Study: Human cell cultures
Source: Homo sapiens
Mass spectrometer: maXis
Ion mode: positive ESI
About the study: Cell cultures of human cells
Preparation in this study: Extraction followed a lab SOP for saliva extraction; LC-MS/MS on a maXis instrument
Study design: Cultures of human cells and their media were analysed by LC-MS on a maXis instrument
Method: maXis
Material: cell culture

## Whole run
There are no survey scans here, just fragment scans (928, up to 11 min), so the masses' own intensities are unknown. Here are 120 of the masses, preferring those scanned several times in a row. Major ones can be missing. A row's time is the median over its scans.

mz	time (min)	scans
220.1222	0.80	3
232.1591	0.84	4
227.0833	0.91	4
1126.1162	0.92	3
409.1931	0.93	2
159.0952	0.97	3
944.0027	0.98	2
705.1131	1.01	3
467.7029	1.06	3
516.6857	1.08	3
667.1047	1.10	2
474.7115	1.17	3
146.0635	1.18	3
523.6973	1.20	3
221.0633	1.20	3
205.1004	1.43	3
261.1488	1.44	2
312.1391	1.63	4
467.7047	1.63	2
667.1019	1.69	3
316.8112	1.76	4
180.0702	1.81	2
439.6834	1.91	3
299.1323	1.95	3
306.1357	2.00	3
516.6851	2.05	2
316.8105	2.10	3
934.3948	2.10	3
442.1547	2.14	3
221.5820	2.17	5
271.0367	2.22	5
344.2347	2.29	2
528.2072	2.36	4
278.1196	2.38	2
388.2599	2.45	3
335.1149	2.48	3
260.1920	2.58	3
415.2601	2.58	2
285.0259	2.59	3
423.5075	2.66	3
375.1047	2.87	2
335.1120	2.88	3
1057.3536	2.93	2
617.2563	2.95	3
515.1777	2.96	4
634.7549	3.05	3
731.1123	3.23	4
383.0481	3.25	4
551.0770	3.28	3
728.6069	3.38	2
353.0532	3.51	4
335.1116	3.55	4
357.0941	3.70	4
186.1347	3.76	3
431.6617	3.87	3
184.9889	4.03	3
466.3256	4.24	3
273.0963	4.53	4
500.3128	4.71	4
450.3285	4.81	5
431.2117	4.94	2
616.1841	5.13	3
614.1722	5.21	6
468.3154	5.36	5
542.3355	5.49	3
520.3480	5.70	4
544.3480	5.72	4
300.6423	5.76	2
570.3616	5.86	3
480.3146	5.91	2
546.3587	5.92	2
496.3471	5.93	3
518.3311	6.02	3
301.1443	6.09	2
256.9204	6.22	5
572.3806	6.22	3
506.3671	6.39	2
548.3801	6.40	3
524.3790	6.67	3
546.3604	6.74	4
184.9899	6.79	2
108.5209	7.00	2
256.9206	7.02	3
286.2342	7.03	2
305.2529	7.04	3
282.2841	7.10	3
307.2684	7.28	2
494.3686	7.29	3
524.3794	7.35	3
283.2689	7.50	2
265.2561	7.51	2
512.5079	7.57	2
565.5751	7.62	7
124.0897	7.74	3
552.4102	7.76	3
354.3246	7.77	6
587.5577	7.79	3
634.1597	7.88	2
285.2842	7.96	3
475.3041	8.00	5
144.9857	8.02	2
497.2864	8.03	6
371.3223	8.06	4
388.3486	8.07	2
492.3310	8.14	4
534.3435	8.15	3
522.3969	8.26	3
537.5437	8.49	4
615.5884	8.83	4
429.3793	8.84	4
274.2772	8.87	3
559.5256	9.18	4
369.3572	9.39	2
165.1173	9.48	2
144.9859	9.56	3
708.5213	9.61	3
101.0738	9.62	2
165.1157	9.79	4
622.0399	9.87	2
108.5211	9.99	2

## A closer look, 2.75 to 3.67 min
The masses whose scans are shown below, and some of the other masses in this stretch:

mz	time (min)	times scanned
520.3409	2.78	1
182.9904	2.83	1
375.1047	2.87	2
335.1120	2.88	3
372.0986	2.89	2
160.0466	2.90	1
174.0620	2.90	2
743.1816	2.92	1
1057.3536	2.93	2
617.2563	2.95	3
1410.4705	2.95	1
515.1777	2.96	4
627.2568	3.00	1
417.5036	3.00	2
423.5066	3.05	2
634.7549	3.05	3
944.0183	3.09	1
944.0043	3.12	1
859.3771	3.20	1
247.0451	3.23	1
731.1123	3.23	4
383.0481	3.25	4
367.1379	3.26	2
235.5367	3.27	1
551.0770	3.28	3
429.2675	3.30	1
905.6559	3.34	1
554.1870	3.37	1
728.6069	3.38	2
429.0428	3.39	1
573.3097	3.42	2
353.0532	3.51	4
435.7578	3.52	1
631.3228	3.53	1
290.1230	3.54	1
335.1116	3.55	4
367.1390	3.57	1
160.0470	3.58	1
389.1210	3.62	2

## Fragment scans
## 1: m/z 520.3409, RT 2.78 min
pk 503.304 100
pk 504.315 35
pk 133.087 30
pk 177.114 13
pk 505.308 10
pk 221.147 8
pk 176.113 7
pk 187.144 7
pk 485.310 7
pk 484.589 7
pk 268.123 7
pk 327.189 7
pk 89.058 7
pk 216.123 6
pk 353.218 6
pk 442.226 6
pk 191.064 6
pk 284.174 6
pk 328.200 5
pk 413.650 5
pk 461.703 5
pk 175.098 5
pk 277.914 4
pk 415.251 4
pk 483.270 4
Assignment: Best ion formula, uncertain: C22H50NO12+. This ion alone may not settle the call. Estimated probability 0.63.
Annotated peaks: m/z 503.304 C22H47O12+; m/z 328.200 C13H30NO8+; m/z 284.174 C11H26NO7+; m/z 216.123 C10H18NO4+; m/z 177.114 C8H17O4+; m/z 175.098 C8H15O4+; m/z 133.087 C6H13O3+

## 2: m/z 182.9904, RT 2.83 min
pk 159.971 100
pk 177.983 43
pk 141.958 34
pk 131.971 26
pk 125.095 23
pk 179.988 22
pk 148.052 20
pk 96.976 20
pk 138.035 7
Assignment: Likely inorganic or metal-containing ion. This scan alone may not settle the call. Estimated probability 0.77.

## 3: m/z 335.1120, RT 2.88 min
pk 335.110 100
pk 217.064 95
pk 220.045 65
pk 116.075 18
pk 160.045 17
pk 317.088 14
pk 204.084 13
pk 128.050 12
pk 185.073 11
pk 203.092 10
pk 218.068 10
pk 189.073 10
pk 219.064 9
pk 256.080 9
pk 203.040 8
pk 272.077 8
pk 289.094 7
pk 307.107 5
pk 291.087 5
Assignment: Likely Penicillin G, CC1(C)SC2C(NC(=O)Cc3ccccc3)C(=O)N2C1C(=O)O or a close isomer (C16H18N2O4S, [M+H]+). This scan alone may not settle the call. Estimated probability 0.73.
Annotated peaks: m/z 335.110 precursor; m/z 272.077 C15H14NO2S+; m/z 256.080 C15H14NOS+; m/z 220.045 C11H10NO2S+; m/z 219.064 C12H11O4+; m/z 160.045 C6H10NO2S+; m/z 128.050 C9H6N+

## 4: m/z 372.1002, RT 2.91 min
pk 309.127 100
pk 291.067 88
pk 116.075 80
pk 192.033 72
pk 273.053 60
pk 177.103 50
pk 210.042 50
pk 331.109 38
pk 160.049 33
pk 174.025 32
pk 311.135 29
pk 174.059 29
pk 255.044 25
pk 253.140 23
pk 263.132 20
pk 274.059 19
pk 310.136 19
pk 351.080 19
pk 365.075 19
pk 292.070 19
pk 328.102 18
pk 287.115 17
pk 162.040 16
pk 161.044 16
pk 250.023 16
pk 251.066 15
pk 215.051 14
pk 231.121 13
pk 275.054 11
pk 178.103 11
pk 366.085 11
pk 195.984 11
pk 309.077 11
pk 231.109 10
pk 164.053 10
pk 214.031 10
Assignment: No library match. Ranked ion formulas (unconfirmed): C16H17F3N3O2S+ 0.87. Top candidate: [M+H]+ of C16H16F3N3O2S. Assuming C16H17F3N3O2S+: fragments: 275.054 C15H12FO2S+, 231.109 C11H14F3N2+, 210.042 C7H10F2NO2S+, 174.059 C7H12NO2S+, 162.040 C6H9FNOS+.

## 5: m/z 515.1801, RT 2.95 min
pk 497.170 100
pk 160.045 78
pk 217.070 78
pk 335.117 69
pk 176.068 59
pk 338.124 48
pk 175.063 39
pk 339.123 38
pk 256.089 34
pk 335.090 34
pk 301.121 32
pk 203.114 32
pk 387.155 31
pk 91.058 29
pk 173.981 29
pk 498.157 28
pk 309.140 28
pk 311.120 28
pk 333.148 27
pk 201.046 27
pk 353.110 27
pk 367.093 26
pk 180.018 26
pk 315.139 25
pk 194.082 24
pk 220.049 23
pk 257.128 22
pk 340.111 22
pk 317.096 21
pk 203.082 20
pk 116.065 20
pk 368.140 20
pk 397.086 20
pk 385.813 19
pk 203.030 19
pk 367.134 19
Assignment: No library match. Ranked ion formulas (unconfirmed): C21H31N4O9S+ 0.15; C25H31N4O4S2+ 0.10; C27H28N2NaO7+ 0.10. Precursor loses H2O to 497.170, C6H12O6 to 335.117.

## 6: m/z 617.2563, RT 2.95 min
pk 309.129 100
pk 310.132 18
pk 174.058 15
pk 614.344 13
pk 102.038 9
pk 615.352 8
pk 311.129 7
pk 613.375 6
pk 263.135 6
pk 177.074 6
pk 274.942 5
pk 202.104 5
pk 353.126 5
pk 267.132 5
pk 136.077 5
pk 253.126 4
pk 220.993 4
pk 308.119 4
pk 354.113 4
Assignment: The ion is C30H41N4O6S2+. This scan alone may not settle the call. Estimated probability 0.93.
Annotated peaks: m/z 177.074 C11H13S+; m/z 174.058 C7H12NO2S+; m/z 136.077 C8H10NO+; m/z 102.038 C4H8NS+

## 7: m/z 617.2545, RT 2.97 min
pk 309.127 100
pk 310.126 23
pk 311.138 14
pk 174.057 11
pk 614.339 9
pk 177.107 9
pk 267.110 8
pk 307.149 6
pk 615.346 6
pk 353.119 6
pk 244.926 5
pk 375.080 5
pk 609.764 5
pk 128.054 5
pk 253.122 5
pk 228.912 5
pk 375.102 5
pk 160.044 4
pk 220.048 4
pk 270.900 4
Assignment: The ion is C30H41N4O6S2+. This scan alone may not settle the call. Estimated probability 0.92.
Annotated peaks: m/z 220.048 C8H14NO2S2+; m/z 177.107 C7H17N2OS+; m/z 160.044 C6H10NO2S+; m/z 128.054 C6H10NS+

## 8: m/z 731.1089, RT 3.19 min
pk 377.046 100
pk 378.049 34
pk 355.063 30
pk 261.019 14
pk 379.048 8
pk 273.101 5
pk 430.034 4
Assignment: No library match. Ranked ion formulas (unconfirmed): C32H27O20+ 0.11.

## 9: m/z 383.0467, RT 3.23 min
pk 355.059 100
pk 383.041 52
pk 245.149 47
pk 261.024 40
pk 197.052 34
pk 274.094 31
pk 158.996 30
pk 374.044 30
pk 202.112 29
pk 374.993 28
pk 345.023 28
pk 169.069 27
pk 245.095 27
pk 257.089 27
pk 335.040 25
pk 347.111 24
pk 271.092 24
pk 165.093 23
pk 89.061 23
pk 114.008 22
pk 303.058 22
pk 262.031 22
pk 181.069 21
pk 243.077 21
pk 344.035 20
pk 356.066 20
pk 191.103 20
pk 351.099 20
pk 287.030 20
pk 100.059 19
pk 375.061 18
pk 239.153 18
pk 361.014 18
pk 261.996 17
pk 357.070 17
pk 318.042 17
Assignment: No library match. Formula: undetermined. Precursor loses CH4S to 335.040. Small ions: 89.061 C4H9O2+. Often a marker: 89.061 (polyethylene glycol unit); isomers are possible.

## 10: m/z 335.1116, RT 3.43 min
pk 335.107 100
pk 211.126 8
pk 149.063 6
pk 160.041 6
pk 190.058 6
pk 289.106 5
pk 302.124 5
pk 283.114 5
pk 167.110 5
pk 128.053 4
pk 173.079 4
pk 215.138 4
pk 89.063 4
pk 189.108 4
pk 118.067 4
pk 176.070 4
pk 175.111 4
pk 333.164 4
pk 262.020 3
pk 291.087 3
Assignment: Best ion formula, uncertain: C16H19N2O4S+. This scan alone may not settle the call.

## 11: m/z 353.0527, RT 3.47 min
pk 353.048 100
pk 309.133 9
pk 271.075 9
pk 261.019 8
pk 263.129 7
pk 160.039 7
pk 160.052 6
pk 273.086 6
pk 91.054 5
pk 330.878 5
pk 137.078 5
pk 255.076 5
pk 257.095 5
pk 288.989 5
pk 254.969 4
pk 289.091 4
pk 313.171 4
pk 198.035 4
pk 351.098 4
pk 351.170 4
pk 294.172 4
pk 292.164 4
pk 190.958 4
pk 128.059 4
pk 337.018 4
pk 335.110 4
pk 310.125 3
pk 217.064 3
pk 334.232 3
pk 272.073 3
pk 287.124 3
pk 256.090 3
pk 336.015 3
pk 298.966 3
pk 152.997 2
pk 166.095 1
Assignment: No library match. Formula: undetermined. Precursor loses HPO3 to 273.086, H3PO4 to 255.076.

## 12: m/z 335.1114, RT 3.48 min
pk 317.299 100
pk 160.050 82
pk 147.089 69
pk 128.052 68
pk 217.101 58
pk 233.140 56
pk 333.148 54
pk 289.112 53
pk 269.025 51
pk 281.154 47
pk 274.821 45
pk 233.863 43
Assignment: Best ion formula, uncertain: C16H19N2O4S+. This scan alone may not settle the call.

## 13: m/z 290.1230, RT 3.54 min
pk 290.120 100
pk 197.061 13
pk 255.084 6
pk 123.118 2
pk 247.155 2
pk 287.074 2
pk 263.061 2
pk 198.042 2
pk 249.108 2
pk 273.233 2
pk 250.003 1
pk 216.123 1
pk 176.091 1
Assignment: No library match. Ranked ion formulas (unconfirmed): C16H20NO2S+ 0.14. Precursor loses H2O + NH3 to 255.084. Small ions: 123.118 C9H15+.

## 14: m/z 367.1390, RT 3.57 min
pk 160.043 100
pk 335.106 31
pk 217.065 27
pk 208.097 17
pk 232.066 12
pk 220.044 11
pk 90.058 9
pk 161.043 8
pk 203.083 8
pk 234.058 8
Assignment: Likely COC(=O)C(NC(=O)Cc1ccccc1)C1NC(C(=O)O)C(C)(C)S1 (C17H22N2O5S, [M+H]+). Estimated probability 0.71. Class: Carboxylic acids and derivatives.
Possible structures for C17H22N2O5S [M+H]+ (probability): 0.71 COC(=O)C(NC(=O)Cc1ccccc1)C1NC(C(=O)O)C(C)(C)S1; 0.29 none of these
Annotated peaks: m/z 335.106 C16H19N2O4S+; m/z 232.066 C9H14NO4S+ (piece *C(C(=O)OC)C1NC(C(=O)O)C(C)(C)S1); m/z 220.044 C11H10NO2S+; m/z 208.097 C11H14NO3+ (piece *C(NC(=O)Cc1ccccc1)C(=O)OC); m/z 203.083 C11H11N2O2+; m/z 161.043 C10H9S+; m/z 160.043 C6H10NO2S+ (piece *C1NC(C(=O)O)C(C)(C)S1)

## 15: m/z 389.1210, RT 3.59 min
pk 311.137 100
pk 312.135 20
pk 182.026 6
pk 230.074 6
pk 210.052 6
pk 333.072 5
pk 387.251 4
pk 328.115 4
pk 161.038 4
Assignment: Appears at about the same time as scan 14, and together they fit one molecule, C17H22N2O5S, as [M+H]+ there and [M+Na]+ here. That would make the ion C17H22N2NaO5S+.
Possible structures for C17H22N2O5S [M+Na]+ (probability): 0.43 COC(=O)C(NC(=O)Cc1ccccc1)C1NC(C(=O)O)C(C)(C)S1; 0.57 none of these
Annotated peaks: m/z 328.115 C16H19NNaO5+; m/z 311.137 C16H20N2NaO3+; m/z 210.052 C11H9NNaO2+

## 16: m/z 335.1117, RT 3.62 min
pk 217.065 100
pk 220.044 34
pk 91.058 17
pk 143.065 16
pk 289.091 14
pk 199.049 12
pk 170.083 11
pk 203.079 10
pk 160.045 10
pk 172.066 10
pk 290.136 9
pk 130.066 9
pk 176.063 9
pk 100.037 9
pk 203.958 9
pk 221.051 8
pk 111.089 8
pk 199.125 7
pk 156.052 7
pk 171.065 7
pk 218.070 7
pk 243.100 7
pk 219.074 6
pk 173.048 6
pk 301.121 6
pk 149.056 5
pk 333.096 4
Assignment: Likely Penicillin G, CC1(C)SC2C(NC(=O)Cc3ccccc3)C(=O)N2C1C(=O)O or a close isomer (C16H18N2O4S, [M+H]+). This scan alone may not settle the call. Estimated probability 0.78.
Possible structures for C16H18N2O4S [M+H]+ (probability): 0.40 Penicillin G, CC1(C)SC2C(NC(=O)Cc3ccccc3)C(=O)N2C1C(=O)O; 0.60 none of these
Annotated peaks: m/z 301.121 C16H17N2O4+; m/z 220.044 C11H10NO2S+; m/z 217.065 C8H13N2O3S+; m/z 199.125 C13H15N2+; m/z 199.049 C11H7N2O2+; m/z 171.065 C8H11O4+; m/z 170.083 C8H12NO3+; m/z 149.056 C4H9N2O4+; m/z 143.065 C6H11N2S+; m/z 130.066 C9H8N+; m/z 91.058 C4H11S+

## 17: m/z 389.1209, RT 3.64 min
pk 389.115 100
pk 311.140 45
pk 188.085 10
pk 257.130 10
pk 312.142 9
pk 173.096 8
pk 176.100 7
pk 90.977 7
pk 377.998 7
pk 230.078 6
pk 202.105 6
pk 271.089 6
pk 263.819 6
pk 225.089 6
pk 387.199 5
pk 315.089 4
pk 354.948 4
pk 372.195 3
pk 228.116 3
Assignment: Elutes with scan 14, and the two masses fit one molecule, C17H22N2O5S, as [M+H]+ there and [M+Na]+ here. That would make the ion C17H22N2NaO5S+.
Possible structures for C17H22N2O5S [M+Na]+ (probability): 0.37 COC(=O)C(NC(=O)Cc1ccccc1)C1NC(C(=O)O)C(C)(C)S1; 0.63 none of these
Annotated peaks: m/z 389.115 precursor; m/z 311.140 C16H20N2NaO3+; m/z 230.078 C11H13NNaO3+; m/z 202.105 C7H17NNaO4+

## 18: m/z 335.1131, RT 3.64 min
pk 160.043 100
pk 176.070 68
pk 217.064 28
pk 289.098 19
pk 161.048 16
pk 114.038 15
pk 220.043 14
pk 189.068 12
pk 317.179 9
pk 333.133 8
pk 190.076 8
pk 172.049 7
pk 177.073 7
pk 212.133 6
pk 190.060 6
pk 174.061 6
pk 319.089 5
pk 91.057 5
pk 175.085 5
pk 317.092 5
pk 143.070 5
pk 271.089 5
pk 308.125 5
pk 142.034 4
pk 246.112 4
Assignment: [M+H]+ of C16H18N2O4S; a weak lead is Penicillin G, CC1(C)SC2C(NC(=O)Cc3ccccc3)C(=O)N2C1C(=O)O or something close to it. Estimated probability 0.60.
Possible structures for C16H18N2O4S [M+H]+ (probability): 0.11 Penicillin G, CC1(C)SC2C(NC(=O)Cc3ccccc3)C(=O)N2C1C(=O)O; 0.89 none of these
Annotated peaks: m/z 246.112 C14H16NO3+; m/z 220.043 C11H10NO2S+; m/z 189.068 C10H9N2O2+; m/z 176.070 C10H10NO2+; m/z 174.061 C7H12NO2S+; m/z 160.043 C6H10NO2S+; m/z 143.070 C7H11O3+; m/z 142.034 C6H8NOS+; m/z 114.038 C5H8NS+; m/z 91.057 C4H11S+

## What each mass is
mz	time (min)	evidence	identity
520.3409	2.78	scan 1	tentatively C22H50NO12+
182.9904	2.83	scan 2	probably an inorganic or metal-containing ion
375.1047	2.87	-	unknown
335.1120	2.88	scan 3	likely Penicillin G or an isomer, C16H18N2O4S [M+H]+
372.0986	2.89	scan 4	unknown
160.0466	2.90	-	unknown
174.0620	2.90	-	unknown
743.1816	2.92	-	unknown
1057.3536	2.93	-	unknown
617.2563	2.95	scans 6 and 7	probably C30H41N4O6S2+
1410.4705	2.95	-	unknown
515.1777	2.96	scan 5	unknown
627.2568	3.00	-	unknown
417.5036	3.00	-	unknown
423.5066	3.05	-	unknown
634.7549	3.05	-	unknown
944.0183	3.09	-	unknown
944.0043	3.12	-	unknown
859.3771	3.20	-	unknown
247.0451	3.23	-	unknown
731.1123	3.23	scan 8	unknown
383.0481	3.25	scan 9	unknown
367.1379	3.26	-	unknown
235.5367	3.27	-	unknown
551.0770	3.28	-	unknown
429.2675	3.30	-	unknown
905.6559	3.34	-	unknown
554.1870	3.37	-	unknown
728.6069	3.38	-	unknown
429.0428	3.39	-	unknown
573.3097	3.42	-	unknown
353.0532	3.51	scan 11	unknown
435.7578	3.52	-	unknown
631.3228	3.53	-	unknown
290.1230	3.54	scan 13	unknown
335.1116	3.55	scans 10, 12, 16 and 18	likely Penicillin G or an isomer, C16H18N2O4S [M+H]+
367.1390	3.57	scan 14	likely COC(=O)C(NC(=O)Cc1ccccc1)C1NC(C(=O)O)C(C)(C)S1, C17H22N2O5S [M+H]+
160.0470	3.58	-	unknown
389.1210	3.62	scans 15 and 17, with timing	probably [M+Na]+ of the molecule that gives 367.1390 (C17H22N2O5S)

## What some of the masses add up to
- At 3.57 min, 2 masses probably come from one molecule, likely COC(=O)C(NC(=O)Cc1ccccc1)C1NC(C(=O)O)C(C)(C)S1 (C17H22N2O5S): 367.1390 [M+H]+ and 389.1210 [M+Na]+.